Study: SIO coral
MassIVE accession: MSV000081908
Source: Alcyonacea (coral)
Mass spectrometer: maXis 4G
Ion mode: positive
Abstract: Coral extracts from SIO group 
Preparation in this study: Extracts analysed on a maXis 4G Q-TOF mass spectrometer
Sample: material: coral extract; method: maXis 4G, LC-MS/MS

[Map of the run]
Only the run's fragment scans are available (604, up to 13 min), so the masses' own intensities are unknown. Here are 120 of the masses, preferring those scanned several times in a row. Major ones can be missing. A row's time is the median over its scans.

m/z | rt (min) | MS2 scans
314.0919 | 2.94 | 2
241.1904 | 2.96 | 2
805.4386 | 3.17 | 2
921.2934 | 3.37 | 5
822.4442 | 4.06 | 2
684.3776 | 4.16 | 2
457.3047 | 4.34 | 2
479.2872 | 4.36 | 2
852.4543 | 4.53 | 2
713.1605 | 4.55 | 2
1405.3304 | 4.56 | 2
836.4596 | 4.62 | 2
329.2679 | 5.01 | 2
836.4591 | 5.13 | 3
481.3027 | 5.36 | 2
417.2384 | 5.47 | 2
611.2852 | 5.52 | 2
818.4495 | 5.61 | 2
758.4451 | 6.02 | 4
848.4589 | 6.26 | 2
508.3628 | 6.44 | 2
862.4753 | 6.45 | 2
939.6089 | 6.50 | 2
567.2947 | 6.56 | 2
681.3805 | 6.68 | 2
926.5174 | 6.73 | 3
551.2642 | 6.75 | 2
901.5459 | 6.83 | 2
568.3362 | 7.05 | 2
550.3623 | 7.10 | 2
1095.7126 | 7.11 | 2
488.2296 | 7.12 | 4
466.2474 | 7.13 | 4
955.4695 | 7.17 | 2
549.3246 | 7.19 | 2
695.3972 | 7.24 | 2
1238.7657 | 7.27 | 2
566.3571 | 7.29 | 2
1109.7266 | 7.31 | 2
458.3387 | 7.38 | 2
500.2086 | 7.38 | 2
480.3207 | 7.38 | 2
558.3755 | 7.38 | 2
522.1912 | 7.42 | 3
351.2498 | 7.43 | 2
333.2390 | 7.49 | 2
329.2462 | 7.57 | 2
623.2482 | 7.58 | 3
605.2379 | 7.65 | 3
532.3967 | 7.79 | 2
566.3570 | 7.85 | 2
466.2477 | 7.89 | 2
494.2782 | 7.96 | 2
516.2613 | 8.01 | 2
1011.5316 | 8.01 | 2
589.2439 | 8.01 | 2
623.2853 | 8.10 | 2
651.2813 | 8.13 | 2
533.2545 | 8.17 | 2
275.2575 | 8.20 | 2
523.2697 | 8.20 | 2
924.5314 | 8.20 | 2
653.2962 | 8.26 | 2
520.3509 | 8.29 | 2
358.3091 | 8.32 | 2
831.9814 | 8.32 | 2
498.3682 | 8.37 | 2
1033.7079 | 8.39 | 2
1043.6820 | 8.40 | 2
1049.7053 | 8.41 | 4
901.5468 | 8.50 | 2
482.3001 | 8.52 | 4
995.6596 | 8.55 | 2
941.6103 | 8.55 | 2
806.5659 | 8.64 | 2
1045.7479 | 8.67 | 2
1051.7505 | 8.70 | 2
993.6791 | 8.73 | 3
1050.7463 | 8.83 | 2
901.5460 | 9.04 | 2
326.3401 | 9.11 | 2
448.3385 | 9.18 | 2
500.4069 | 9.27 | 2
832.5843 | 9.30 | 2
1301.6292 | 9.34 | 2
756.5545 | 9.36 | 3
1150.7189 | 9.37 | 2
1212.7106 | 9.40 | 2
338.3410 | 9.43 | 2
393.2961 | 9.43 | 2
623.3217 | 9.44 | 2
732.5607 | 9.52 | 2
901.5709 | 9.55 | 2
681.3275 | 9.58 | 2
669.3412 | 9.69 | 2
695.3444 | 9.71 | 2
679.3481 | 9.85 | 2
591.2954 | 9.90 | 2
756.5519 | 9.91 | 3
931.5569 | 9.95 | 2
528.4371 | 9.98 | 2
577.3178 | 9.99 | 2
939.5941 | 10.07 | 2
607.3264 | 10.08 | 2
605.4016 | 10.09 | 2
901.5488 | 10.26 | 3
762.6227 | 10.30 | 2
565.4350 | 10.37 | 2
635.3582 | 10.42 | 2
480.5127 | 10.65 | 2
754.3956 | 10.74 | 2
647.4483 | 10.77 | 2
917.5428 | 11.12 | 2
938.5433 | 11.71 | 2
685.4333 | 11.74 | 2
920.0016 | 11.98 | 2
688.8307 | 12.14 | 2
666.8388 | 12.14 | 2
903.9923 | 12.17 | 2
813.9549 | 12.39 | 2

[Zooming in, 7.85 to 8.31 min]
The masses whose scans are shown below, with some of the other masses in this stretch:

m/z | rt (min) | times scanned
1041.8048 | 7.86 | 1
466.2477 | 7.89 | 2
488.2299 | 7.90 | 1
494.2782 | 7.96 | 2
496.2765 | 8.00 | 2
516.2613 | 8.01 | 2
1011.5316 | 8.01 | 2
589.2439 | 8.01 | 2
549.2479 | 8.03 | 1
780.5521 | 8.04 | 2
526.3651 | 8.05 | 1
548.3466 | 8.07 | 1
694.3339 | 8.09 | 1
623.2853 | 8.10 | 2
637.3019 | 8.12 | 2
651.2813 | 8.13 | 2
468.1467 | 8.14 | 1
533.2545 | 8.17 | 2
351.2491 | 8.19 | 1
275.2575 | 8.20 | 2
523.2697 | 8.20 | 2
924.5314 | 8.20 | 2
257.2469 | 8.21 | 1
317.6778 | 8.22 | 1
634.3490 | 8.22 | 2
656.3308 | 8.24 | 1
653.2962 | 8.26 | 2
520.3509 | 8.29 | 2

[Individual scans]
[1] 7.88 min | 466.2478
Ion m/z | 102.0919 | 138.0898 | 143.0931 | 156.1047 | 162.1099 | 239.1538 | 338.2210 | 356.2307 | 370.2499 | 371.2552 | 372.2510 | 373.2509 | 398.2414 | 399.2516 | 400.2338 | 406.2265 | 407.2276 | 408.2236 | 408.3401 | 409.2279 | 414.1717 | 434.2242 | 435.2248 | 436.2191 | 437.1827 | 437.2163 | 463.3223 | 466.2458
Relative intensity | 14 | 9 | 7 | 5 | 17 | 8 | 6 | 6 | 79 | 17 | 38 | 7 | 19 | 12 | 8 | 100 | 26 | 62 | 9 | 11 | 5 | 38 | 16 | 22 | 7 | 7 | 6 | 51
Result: C23H42Cl2NO4+; most likely C23H41Cl2NO4 as [M+H]+. No structure assigned.

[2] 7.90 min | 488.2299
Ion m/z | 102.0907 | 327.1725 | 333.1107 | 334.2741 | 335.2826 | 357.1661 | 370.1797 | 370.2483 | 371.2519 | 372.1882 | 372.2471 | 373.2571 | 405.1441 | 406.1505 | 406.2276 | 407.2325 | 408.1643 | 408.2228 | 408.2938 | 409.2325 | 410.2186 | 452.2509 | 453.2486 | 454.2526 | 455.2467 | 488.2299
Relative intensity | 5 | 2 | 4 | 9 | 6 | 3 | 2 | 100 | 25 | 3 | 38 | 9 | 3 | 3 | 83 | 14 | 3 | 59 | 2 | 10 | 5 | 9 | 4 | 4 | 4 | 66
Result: Elutes with scan 1, and together they fit one molecule, C23H41Cl2NO4, as [M+H]+ there and [M+Na]+ here. [M+Na]+ of C23H41Cl2NO4; probably Columbamide A, COCC(COC(C)=O)N(C)C(=O)CCC=CCCCCC(Cl)CCCCCCCl or a near isomer. Confidence 0.75. Class: Fatty Acyls.
Chance of each structure for C23H41Cl2NO4 [M+Na]+:
- 0.37 Columbamide A, COCC(COC(C)=O)N(C)C(=O)CCC=CCCCCC(Cl)CCCCCCCl
- 0.63 something else
Peak formulas, by exact mass:
- 102.0907 = C5H12NO+
- 334.2741 = C21H36NO2+
- 406.2276 = C21H38Cl2NO2+ (C2H3NaO2 lost)
- 452.2509 = C23H40ClNNaO4+ (HCl lost)
- 488.2299 = precursor

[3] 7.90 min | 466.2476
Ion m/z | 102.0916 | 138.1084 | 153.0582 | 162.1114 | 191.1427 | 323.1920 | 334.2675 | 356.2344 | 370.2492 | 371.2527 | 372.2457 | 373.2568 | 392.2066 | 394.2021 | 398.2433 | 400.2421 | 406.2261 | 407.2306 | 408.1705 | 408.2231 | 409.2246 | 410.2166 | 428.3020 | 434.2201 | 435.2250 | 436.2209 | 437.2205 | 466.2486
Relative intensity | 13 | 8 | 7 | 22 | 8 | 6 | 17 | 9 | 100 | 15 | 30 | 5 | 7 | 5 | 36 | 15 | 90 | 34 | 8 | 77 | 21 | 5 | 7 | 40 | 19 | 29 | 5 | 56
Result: Comes out with scan 2, and together they fit one molecule, C23H41Cl2NO4, as [M+Na]+ there and [M+H]+ here. So this ion is probably C23H42Cl2NO4+.
Peak formulas, by exact mass:
- 102.0916 = C5H12NO+
- 162.1114 = C7H16NO3+
- 191.1427 = C13H19O+
- 356.2344 = C20H35ClNO2+ (C3H7ClO2 lost)
- 370.2492 = C21H37ClNO2+ (C2H5ClO2 lost)
- 398.2433 = C22H37ClNO3+
- 406.2261 = C21H38Cl2NO2+ (C2H4O2 lost)
- 408.1705 = C19H32Cl2NO4+ (C4H10 lost)
- 434.2201 = C22H38Cl2NO3+ (CH4O lost)
- 437.2205 = C22H39Cl2O4+ (CH3N lost)
- 466.2486 = precursor

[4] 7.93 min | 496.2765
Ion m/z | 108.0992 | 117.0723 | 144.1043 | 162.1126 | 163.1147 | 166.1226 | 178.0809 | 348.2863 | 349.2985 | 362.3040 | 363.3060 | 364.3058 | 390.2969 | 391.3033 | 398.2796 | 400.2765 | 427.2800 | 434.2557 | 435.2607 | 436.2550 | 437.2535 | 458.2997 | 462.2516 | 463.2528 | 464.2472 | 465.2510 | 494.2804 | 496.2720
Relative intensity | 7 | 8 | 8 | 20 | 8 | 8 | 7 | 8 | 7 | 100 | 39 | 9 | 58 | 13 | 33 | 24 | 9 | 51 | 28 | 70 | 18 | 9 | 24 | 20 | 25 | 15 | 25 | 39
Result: Best ion formula, uncertain: C25H46Cl2NO4+. The selected precursor is its M+2 isotope peak.

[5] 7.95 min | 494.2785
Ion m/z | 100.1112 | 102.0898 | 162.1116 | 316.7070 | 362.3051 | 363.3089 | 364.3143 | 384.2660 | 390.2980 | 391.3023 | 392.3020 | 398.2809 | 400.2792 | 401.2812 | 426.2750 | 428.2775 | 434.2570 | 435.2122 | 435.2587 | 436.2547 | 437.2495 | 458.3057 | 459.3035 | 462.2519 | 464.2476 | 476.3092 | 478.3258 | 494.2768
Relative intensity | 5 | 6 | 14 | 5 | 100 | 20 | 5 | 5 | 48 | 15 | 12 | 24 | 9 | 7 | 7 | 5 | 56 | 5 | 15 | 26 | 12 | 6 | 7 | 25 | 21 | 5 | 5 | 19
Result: Tentatively Columbamide F, COCC(COC(C)=O)N(C)C(=O)CCC=CCCCCC(Cl)CCCCCCCCCl or a related isomer (C25H45Cl2NO4, [M+H]+). Confidence 0.52. Class: Fatty Acyls.
Chance of each structure for C25H45Cl2NO4 [M+H]+:
- 0.39 Columbamide F, COCC(COC(C)=O)N(C)C(=O)CCC=CCCCCC(Cl)CCCCCCCCCl
- 0.61 something else
Peak formulas, by exact mass:
- 100.1112 = C6H14N+
- 162.1116 = C7H16NO3+
- 362.3051 = C23H40NO2+
- 384.2660 = C22H39ClNO2+ (C3H7ClO2 lost)
- 398.2809 = C23H41ClNO2+ (C2H5ClO2 lost)
- 401.2812 = C23H42ClO3+ (C2H4ClNO lost)
- 426.2750 = C24H41ClNO3+
- 434.2570 = C23H42Cl2NO2+ (C2H4O2 lost)
- 462.2519 = C24H42Cl2NO3+ (CH4O lost)
- 494.2768 = precursor

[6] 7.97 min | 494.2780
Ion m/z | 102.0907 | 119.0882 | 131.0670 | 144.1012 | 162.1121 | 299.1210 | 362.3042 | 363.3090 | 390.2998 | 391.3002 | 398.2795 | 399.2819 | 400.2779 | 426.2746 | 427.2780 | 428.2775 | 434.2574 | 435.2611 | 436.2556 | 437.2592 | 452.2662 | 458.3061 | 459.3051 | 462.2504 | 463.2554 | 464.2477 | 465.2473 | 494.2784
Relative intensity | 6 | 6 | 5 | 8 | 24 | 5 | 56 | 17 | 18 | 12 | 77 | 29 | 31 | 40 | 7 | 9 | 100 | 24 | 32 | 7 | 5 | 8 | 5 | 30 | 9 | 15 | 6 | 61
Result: Tentatively Columbamide F, COCC(COC(C)=O)N(C)C(=O)CCC=CCCCCC(Cl)CCCCCCCCCl or a related isomer (C25H45Cl2NO4, [M+H]+). Confidence 0.52. Class: Fatty Acyls.
Chance of each structure for C25H45Cl2NO4 [M+H]+:
- 0.40 Columbamide F, COCC(COC(C)=O)N(C)C(=O)CCC=CCCCCC(Cl)CCCCCCCCCl
- 0.60 something else
Peak formulas, by exact mass:
- 102.0907 = C5H12NO+
- 144.1012 = C7H14NO2+
- 162.1121 = C7H16NO3+
- 362.3042 = C23H40NO2+
- 391.3002 = C25H42ClN+•
- 398.2795 = C23H41ClNO2+ (C2H5ClO2 lost)
- 426.2746 = C24H41ClNO3+
- 434.2574 = C23H42Cl2NO2+ (C2H4O2 lost)
- 452.2662 = C23H44Cl2NO3+ (C2H2O lost)
- 462.2504 = C24H42Cl2NO3+ (CH4O lost)
- 494.2784 = precursor

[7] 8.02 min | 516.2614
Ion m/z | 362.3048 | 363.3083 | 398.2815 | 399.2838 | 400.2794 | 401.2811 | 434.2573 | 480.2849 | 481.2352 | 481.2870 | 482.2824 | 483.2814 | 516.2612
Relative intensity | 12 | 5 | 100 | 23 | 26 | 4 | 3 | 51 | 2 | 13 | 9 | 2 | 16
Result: Appears at about the same time as scan 5, and the two masses fit one molecule, C25H45Cl2NO4, as [M+H]+ there and [M+Na]+ here. The ion is then C25H45Cl2NNaO4+.
Peak formulas, by exact mass:
- 362.3048 = C23H40NO2+
- 398.2815 = C23H41ClNO2+ (C2H4ClNaO2 lost)
- 480.2849 = C25H44ClNNaO4+ (HCl lost)
- 516.2612 = precursor

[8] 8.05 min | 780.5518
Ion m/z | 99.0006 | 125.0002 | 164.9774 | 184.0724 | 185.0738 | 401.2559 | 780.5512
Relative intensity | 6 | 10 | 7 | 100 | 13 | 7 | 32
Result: Lipid: PC 36:5 (C44H78NO8P, [M+H]+).
Peak formulas, by exact mass:
- 125.0002 = C2H6O4P+
- 184.0724 = C5H15NO4P+
- 780.5512 = precursor

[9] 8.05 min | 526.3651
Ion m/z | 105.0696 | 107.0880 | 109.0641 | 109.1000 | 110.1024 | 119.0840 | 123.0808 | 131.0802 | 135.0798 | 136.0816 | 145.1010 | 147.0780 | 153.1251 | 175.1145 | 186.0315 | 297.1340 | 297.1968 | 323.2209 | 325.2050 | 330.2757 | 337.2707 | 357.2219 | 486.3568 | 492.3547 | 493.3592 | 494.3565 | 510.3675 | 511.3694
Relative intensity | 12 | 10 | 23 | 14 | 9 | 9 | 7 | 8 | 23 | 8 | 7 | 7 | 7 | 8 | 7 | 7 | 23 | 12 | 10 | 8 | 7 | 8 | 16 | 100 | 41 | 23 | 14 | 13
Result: Low-mass fragments fit 145.1010 C11H13+, 131.0802 C5H11N2O2+, 123.0808 C8H11O+, 109.1000 C8H13+, 105.0696 C8H9+.

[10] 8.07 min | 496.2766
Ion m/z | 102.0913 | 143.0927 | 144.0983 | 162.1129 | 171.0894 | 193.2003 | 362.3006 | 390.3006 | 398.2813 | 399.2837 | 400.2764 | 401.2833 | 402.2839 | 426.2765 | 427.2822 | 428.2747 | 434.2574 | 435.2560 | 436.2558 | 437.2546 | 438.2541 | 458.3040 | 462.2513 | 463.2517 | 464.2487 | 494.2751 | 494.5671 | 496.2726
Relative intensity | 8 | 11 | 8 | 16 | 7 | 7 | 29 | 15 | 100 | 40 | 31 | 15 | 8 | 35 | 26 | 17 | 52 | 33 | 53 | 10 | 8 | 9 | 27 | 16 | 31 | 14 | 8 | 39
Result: Losses from the precursor: CH4O to 464.2487, C2H4O2 to 436.2558. Low-mass fragments fit 102.0913 C5H12NO+.

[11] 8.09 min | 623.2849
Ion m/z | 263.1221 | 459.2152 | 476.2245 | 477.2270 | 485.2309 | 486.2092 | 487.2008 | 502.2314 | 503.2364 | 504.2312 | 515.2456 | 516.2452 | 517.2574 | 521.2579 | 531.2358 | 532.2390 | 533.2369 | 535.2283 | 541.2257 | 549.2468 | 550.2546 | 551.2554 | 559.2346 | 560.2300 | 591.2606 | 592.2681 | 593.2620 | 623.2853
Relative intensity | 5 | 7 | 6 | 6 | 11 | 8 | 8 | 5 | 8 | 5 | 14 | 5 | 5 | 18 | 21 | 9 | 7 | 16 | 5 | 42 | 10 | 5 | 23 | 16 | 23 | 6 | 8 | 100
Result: Best ion formula, uncertain: C36H39N4O6+. A better scan would help confirm this. Confidence 0.79.
Chance of each structure for C36H38N4O6 [M+H]+:
- 0.03 COC(=O)CCC1=C(C)C2=NC1=CC1=NC(=CC3=NC(=Cc4[nH]c(c(=C(C)O)c4C)=C2)C(C(C)=O)=C3C)C(C)=C1CCC(=O)OC
- 0.03 COC(=O)CCC1=C(C)c2cc3nc(cc4[nH]c(cc5[nH]c(cc1n2)c(CCC(=O)OC)c5C)c(CC=O)c4C)C(CC=O)=C3C
- 0.03 COC(=O)CCc1c(C)c2cc3nc(cc4nc(cc5[nH]c(cc1[nH]2)c(CCC(=O)OC)c5C)C(CC=O)=C4C)C(CC=O)=C3C
- 0.03 COC(=O)CCC1=C(C)c2cc3[nH]c(cc4[nH]c(cc5nc(cc1n2)C(CCC(=O)OC)=C5C)c(C1CO1)c4C)c(C1CO1)c3C
- 0.88 something else
Peak formulas, by exact mass:
- 263.1221 = C10H19N2O6+
- 476.2245 = C35H28N2+•
- 477.2270 = C30H29N4O2+ (C6H10O4 lost)
- 487.2008 = C32H27N2O3+ (C4H12N2O3 lost)
- 502.2314 = C29H32N3O5+ (C7H7NO lost)
- 504.2312 = C35H28N4+•
- 515.2456 = C35H33NO3+•
- 516.2452 = C30H34N3O5+ (C6H5NO lost)
- 531.2358 = C33H31N4O3+ (C3H8O3 lost)
- 533.2369 = C29H33N4O6+ (C7H6 lost)
- 549.2468 = C33H33N4O4+ (C3H6O2 lost)
- 550.2546 = C35H36NO5+ (CH3N3O lost)
- 559.2346 = C34H31N4O4+
- 560.2300 = C35H32N2O5+•
- 591.2606 = C35H35N4O5+ (CH4O lost)
- 592.2681 = C35H36N4O5+•
- 623.2853 = precursor

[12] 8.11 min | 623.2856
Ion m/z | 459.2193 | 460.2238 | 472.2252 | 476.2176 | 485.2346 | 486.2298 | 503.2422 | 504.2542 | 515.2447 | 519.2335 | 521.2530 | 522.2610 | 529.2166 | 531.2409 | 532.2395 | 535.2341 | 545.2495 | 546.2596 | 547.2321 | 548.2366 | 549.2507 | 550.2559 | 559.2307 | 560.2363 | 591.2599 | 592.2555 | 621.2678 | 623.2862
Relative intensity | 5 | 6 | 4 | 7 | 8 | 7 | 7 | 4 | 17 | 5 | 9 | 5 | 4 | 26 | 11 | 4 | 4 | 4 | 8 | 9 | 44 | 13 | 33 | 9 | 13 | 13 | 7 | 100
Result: Best ion formula, uncertain: C36H39N4O6+. A better scan would help confirm this. Confidence 0.79.
Chance of each structure for C36H38N4O6 [M+H]+:
- 0.03 COC(=O)CCC1=C(C)C2=NC1=CC1=NC(=CC3=NC(=Cc4[nH]c(c(=C(C)O)c4C)=C2)C(C(C)=O)=C3C)C(C)=C1CCC(=O)OC
- 0.03 COC(=O)CCC1=C(C)c2cc3nc(cc4[nH]c(cc5[nH]c(cc1n2)c(CCC(=O)OC)c5C)c(CC=O)c4C)C(CC=O)=C3C
- 0.03 COC(=O)CCc1c(C)c2cc3nc(cc4nc(cc5[nH]c(cc1[nH]2)c(CCC(=O)OC)c5C)C(CC=O)=C4C)C(CC=O)=C3C
- 0.03 COC(=O)CCC1=C(C)c2cc3[nH]c(cc4[nH]c(cc5nc(cc1n2)C(CCC(=O)OC)=C5C)c(C1CO1)c4C)c(C1CO1)c3C
- 0.88 something else
Peak formulas, by exact mass:
- 459.2193 = C32H29NO2+•
- 472.2252 = C33H30NO2+ (C3H9N3O4 lost)
- 476.2176 = C27H30N3O5+ (C9H9NO lost)
- 486.2298 = C33H30N2O2+•
- 504.2542 = C34H34NO3+ (C2H5N3O3 lost)
- 515.2447 = C33H31N4O2+ (C3H8O4 lost)
- 519.2335 = C29H33N3O6+•
- 521.2530 = C32H33N4O3+ (C4H6O3 lost)
- 531.2409 = C35H33NO4+•
- 535.2341 = C32H31N4O4+ (C4H8O2 lost)
- 547.2321 = C33H31N4O4+ (C3H8O2 lost)
- 549.2507 = C33H33N4O4+ (C3H6O2 lost)
- 559.2307 = C34H31N4O4+
- 591.2599 = C35H35N4O5+ (CH4O lost)
- 623.2862 = precursor

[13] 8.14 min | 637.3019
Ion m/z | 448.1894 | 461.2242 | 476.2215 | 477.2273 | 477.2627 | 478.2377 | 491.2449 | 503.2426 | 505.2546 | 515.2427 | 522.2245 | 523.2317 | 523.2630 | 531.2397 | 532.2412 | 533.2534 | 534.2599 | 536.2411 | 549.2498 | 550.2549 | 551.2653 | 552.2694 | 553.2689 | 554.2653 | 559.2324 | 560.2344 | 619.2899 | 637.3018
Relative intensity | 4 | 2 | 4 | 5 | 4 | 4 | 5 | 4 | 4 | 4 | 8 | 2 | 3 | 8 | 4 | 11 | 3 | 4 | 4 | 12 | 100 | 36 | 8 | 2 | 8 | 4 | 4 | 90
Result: Ranked ion formulas (unconfirmed): C37H41N4O6+ 0.10.

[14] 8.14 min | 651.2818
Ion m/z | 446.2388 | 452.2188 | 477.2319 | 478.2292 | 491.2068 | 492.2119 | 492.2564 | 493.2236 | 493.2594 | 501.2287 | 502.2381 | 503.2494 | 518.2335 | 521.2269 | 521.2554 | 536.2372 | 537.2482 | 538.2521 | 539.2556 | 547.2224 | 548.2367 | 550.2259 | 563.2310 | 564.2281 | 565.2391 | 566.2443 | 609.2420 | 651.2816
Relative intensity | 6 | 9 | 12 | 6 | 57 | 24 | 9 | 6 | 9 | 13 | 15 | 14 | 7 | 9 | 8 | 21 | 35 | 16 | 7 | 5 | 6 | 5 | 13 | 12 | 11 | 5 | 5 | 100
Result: Unknown.

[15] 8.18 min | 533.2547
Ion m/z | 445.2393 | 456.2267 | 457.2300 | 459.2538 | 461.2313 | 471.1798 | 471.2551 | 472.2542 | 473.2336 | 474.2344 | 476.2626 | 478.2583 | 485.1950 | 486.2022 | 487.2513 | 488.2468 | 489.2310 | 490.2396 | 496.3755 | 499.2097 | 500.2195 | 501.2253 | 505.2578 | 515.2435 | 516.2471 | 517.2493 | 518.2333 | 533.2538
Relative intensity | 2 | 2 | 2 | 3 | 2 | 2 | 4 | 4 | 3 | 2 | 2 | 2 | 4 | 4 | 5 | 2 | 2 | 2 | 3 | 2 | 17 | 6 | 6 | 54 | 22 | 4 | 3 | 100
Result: Best ion formula, uncertain: C33H33N4O3+. Confidence 0.60.
Peak formulas, by exact mass:
- 459.2538 = C31H31N4+ (C2H2O3 lost)
- 471.2551 = C32H31N4+ (CH2O3 lost)
- 485.1950 = C31H25N4O2+
- 500.2195 = C32H28N4O2+•
- 505.2578 = C32H33N4O2+ (CO lost)
- 515.2435 = C33H31N4O2+ (H2O lost)
- 533.2538 = precursor

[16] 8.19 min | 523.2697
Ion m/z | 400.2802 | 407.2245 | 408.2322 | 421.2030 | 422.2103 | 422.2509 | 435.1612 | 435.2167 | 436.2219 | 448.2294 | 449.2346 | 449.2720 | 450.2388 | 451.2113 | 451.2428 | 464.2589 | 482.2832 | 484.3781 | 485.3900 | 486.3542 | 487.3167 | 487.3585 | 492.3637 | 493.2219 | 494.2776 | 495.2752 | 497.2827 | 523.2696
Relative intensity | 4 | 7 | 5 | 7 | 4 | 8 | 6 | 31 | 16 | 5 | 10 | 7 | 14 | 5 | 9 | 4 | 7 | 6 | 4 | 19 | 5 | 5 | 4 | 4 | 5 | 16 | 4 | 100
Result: The ion is C32H35N4O3+. A better scan would help confirm this.

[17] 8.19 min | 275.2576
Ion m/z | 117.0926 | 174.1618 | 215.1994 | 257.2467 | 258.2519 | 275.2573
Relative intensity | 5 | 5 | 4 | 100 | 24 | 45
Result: Best ion formula, uncertain: C16H35O3+. Another ion of the same compound would help confirm this. Confidence 0.89.
Peak formulas, by exact mass:
- 257.2467 = C16H33O2+ (H2O lost)
- 275.2573 = precursor

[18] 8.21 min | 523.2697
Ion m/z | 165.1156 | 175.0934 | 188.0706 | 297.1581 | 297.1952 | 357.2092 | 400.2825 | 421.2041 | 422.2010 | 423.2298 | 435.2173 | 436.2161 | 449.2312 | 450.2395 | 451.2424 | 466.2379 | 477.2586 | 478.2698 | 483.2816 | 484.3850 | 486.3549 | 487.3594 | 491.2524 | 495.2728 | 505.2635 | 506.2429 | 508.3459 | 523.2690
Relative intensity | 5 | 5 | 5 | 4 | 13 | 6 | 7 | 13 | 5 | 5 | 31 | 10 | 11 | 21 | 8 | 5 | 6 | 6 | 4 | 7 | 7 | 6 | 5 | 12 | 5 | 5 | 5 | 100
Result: Best ion formula, uncertain: C32H35N4O3+. Confidence 0.58. Class: Tetrapyrroles and derivatives.
Chance of each structure for C32H34N4O3 [M+H]+:
- 0.38 C=Cc1c2[nH]c(c1C)C=C1NC(=C3c4[nH]c(c(C)c4C(=O)C3C(=O)O)C=c3[nH]c(c(C)c3CC)=C2)C(C)C1C
- 0.07 C=Cc1c2[nH]c(c1C)C=C1NC(=C3c4[nH]c(c(C)c4C(=O)C3C(=O)O)C=c3[nH]c(c(C)c3C)=C2)C(CC)C1C
- 0.03 C=Cc1c2[nH]c(c1C)C=C1NC(=C3c4[nH]c(c(C)c4C(=O)C3C(=O)O)C=c3cc(C)c([nH]3)=C2)C(CCC)C1C
- 0.52 something else
Peak formulas, by exact mass:
- 188.0706 = C11H10NO2+
- 297.1581 = C18H21N2O2+
- 297.1952 = C19H25N2O+
- 357.2092 = C25H27NO+•
- 421.2041 = C29H27NO2+•
- 423.2298 = C30H31O2+ (C2H4N4O lost)
- 435.2173 = C28H27N4O+ (C4H8O2 lost)
- 449.2312 = C29H29N4O+ (C3H6O2 lost)
- 466.2379 = C31H32NO3+ (CH3N3 lost)
- 478.2698 = C31H34N4O+•
- 495.2728 = C31H35N4O2+ (CO lost)
- 506.2429 = C32H32N3O3+ (NH3 lost)
- 523.2690 = precursor

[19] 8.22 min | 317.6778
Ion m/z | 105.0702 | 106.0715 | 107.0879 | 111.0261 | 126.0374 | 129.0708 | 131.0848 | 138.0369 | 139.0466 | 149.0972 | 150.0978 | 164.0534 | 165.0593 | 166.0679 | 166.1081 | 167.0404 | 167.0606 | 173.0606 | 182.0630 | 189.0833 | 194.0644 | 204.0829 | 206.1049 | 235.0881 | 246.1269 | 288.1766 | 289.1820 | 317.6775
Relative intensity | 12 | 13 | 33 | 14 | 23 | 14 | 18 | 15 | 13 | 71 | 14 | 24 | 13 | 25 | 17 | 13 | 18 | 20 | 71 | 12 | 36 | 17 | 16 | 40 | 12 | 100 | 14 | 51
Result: Low-mass fragments fit 105.0702 C8H9+.

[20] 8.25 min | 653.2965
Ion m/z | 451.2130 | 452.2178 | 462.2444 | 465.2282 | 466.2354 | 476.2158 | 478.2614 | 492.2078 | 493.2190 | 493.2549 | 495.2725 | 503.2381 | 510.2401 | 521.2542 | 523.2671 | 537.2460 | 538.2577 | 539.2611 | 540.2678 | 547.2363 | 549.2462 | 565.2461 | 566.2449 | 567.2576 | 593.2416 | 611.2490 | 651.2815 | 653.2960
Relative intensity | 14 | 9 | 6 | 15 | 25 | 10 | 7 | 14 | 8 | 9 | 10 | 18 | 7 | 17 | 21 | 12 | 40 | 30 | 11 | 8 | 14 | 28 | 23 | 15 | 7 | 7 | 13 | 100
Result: C37H41N4O7+; most likely C37H40N4O7 as [M+H]+. No structure assigned. Confidence 0.74.
Peak formulas, by exact mass:
- 452.2178 = C25H30N3O5+
- 462.2444 = C23H34N4O6+•
- 466.2354 = C31H32NO3+ (C6H9N3O4 lost)
- 476.2158 = C27H30N3O5+ (C10H11NO2 lost)
- 478.2614 = C32H34N2O2+•
- 492.2078 = C34H26N3O+
- 493.2190 = C29H33O7+ (C8H8N4 lost)
- 493.2549 = C30H37O6+ (C7H4N4O lost)
- 503.2381 = C29H33N3O5+•
- 510.2401 = C36H32NO2+
- 521.2542 = C32H33N4O3+ (C5H8O4 lost)
- 537.2460 = C32H33N4O4+ (C5H8O3 lost)
- 538.2577 = C34H36NO5+ (C3H5N3O2 lost)
- 547.2363 = C35H33NO5+•
- 549.2462 = C33H33N4O4+ (C4H8O3 lost)
- 565.2461 = C35H35NO6+•
- 567.2576 = C33H35N4O5+ (C4H6O2 lost)
- 593.2416 = C36H35NO7+•
- 611.2490 = C34H35N4O7+ (C3H6 lost)
- 653.2960 = precursor

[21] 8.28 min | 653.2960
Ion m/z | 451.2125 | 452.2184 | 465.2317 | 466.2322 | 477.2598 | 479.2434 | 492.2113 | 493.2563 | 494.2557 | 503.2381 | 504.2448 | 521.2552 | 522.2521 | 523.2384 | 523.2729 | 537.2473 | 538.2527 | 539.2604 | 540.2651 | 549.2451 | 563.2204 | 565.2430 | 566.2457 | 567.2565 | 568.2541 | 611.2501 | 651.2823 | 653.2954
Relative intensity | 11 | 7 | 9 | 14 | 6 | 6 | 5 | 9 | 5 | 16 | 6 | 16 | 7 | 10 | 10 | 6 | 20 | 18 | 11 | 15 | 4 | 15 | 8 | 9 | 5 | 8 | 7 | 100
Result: C37H41N4O7+; most likely C37H40N4O7 as [M+H]+. No structure assigned. Confidence 0.73.
Peak formulas, by exact mass:
- 466.2322 = C26H32N3O5+ (C11H9NO2 lost)
- 492.2113 = C27H30N3O6+ (C10H11NO lost)
- 494.2557 = C35H32N3+
- 503.2381 = C29H33N3O5+•
- 521.2552 = C32H33N4O3+ (C5H8O4 lost)
- 522.2521 = C36H32N3O+
- 523.2384 = C36H31N2O2+
- 537.2473 = C32H33N4O4+ (C5H8O3 lost)
- 538.2527 = C29H36N3O7+ (C8H5N lost)
- 539.2604 = C29H37N3O7+•
- 540.2651 = C36H34N3O2+
- 563.2204 = C37H29N3O3+•
- 565.2430 = C33H33N4O5+ (C4H8O2 lost)
- 567.2565 = C33H35N4O5+ (C4H6O2 lost)
- 568.2541 = C34H36N2O6+•
- 611.2501 = C34H35N4O7+ (C3H6 lost)
- 653.2954 = precursor

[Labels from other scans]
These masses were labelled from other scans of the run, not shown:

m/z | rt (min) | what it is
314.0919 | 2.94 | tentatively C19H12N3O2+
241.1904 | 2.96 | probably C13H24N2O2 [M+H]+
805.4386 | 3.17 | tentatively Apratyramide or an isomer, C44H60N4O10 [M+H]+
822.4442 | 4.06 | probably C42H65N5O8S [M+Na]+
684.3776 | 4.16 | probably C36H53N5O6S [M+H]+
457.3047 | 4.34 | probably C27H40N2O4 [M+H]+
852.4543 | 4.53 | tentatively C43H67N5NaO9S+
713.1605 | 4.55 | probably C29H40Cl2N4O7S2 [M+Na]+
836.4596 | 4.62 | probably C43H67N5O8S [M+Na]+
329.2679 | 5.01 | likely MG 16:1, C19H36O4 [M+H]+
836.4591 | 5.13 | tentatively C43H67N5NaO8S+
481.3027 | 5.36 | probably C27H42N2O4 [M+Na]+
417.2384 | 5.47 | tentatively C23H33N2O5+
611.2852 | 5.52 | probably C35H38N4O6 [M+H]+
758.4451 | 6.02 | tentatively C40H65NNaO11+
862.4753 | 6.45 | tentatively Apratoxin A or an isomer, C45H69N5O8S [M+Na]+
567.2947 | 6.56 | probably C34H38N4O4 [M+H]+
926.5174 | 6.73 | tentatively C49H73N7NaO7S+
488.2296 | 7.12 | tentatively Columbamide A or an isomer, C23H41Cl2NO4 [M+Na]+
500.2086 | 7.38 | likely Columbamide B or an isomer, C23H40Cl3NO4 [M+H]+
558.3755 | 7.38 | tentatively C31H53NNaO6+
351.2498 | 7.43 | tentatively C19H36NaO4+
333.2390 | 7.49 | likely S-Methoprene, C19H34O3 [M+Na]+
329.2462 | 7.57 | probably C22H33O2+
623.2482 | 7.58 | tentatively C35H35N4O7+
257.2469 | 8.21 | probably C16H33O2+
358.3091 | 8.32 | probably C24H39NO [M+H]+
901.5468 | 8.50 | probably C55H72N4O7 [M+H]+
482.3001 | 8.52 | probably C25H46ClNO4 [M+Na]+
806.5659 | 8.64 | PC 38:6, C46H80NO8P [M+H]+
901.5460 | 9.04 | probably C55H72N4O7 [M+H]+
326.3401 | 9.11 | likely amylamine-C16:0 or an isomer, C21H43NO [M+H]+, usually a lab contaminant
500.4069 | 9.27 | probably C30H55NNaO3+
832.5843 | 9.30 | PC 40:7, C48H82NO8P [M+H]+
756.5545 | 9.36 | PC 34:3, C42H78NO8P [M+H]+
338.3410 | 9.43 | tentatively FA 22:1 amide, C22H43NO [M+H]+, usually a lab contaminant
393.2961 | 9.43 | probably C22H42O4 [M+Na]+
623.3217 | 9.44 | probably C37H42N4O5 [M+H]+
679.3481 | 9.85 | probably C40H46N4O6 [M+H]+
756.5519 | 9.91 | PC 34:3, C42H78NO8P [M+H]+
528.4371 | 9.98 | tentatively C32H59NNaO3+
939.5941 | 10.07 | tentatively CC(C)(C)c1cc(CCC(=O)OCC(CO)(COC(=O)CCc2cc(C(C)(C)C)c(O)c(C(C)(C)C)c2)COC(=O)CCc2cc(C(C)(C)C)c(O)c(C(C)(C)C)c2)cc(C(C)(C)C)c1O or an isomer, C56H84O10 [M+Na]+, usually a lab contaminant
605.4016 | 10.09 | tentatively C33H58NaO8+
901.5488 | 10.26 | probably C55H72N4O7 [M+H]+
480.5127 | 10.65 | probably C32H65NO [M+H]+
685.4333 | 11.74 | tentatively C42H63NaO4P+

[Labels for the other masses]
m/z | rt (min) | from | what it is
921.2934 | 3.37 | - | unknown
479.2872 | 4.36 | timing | probably [M+Na]+ of the molecule that gives 457.3047 (C27H40N2O4)
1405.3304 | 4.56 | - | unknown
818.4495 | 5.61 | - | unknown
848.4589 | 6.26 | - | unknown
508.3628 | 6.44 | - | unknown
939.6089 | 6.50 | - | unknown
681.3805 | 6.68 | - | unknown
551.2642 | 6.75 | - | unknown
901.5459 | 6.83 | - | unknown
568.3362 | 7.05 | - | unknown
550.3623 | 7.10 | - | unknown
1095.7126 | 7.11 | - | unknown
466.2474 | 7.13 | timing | probably [M+H]+ of the molecule that gives 488.2296 (tentatively Columbamide A or an isomer)
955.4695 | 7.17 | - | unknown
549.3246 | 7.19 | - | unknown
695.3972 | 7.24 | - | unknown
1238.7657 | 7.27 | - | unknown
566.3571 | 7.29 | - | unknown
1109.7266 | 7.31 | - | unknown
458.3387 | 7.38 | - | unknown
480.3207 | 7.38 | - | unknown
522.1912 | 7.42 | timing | probably [M+Na]+ of the molecule that gives 500.2086 (likely Columbamide B or an isomer)
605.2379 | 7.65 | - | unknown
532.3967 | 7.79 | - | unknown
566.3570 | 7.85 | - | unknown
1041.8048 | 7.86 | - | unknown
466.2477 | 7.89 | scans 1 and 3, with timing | probably [M+H]+ of the molecule that gives 488.2299 (likely Columbamide A or an isomer)
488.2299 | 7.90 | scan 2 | likely Columbamide A or an isomer, C23H41Cl2NO4 [M+Na]+
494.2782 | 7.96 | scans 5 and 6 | tentatively Columbamide F or an isomer, C25H45Cl2NO4 [M+H]+
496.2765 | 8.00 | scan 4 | perhaps an isotope peak of C25H46Cl2NO4+
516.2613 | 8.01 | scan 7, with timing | probably [M+Na]+ of the molecule that gives 494.2782 (tentatively Columbamide F or an isomer)
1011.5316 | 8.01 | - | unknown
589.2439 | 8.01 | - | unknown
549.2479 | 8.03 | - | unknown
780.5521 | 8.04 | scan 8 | PC 36:5, C44H78NO8P [M+H]+
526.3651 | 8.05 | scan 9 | unknown
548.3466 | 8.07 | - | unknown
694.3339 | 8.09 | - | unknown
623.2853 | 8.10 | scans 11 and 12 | tentatively C36H39N4O6+
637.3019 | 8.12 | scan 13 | unknown
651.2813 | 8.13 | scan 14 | unknown
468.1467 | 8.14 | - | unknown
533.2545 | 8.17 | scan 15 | tentatively C33H33N4O3+
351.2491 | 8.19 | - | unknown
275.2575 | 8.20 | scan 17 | tentatively C16H35O3+
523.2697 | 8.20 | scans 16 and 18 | probably C32H35N4O3+
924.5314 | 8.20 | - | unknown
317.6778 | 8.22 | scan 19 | unknown
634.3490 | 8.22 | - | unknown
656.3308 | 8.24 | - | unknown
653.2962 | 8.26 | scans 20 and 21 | probably C37H40N4O7 [M+H]+
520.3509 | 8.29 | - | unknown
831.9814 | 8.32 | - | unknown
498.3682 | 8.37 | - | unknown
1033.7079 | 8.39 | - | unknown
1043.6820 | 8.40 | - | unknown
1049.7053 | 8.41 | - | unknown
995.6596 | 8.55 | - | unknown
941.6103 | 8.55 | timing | probably [2M+Na]+ of the molecule that gives 482.3001 (C25H46ClNO4)
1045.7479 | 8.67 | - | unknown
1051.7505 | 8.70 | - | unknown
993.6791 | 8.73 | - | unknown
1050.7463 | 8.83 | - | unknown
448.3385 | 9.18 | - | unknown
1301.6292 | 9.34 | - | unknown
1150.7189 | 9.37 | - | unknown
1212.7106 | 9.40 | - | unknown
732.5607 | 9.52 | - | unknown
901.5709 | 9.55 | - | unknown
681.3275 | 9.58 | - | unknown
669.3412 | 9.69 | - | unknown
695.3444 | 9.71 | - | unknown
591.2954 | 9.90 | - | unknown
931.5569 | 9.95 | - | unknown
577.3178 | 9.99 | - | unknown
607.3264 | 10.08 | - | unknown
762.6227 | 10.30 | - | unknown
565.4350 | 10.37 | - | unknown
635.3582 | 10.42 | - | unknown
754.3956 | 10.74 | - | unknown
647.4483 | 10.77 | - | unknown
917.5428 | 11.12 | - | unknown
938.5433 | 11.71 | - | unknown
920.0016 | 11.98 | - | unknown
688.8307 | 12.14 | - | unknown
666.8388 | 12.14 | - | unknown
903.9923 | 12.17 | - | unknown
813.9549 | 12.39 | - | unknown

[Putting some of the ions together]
- At 4.34 min, 2 masses probably come from one molecule, C27H40N2O4: 457.3047 [M+H]+ and 479.2872 [M+Na]+.
- At 7.12 min, 2 masses probably come from one molecule, tentatively Columbamide A or an isomer (C23H41Cl2NO4): 488.2296 [M+Na]+ and 466.2474 [M+H]+.
- At 7.38 min, 2 masses probably come from one molecule, likely Columbamide B or an isomer (C23H40Cl3NO4): 500.2086 [M+H]+ and 522.1912 [M+Na]+.
- At 7.90 min, 2 masses probably come from one molecule, likely Columbamide A or an isomer (C23H41Cl2NO4): 488.2299 [M+Na]+ and 466.2477 [M+H]+.
- At 7.96 min, 2 masses probably come from one molecule, tentatively Columbamide F or an isomer (C25H45Cl2NO4): 494.2782 [M+H]+ and 516.2613 [M+Na]+.
- At 8.52 min, 2 masses probably come from one molecule, C25H46ClNO4: 482.3001 [M+Na]+ and 941.6103 [2M+Na]+.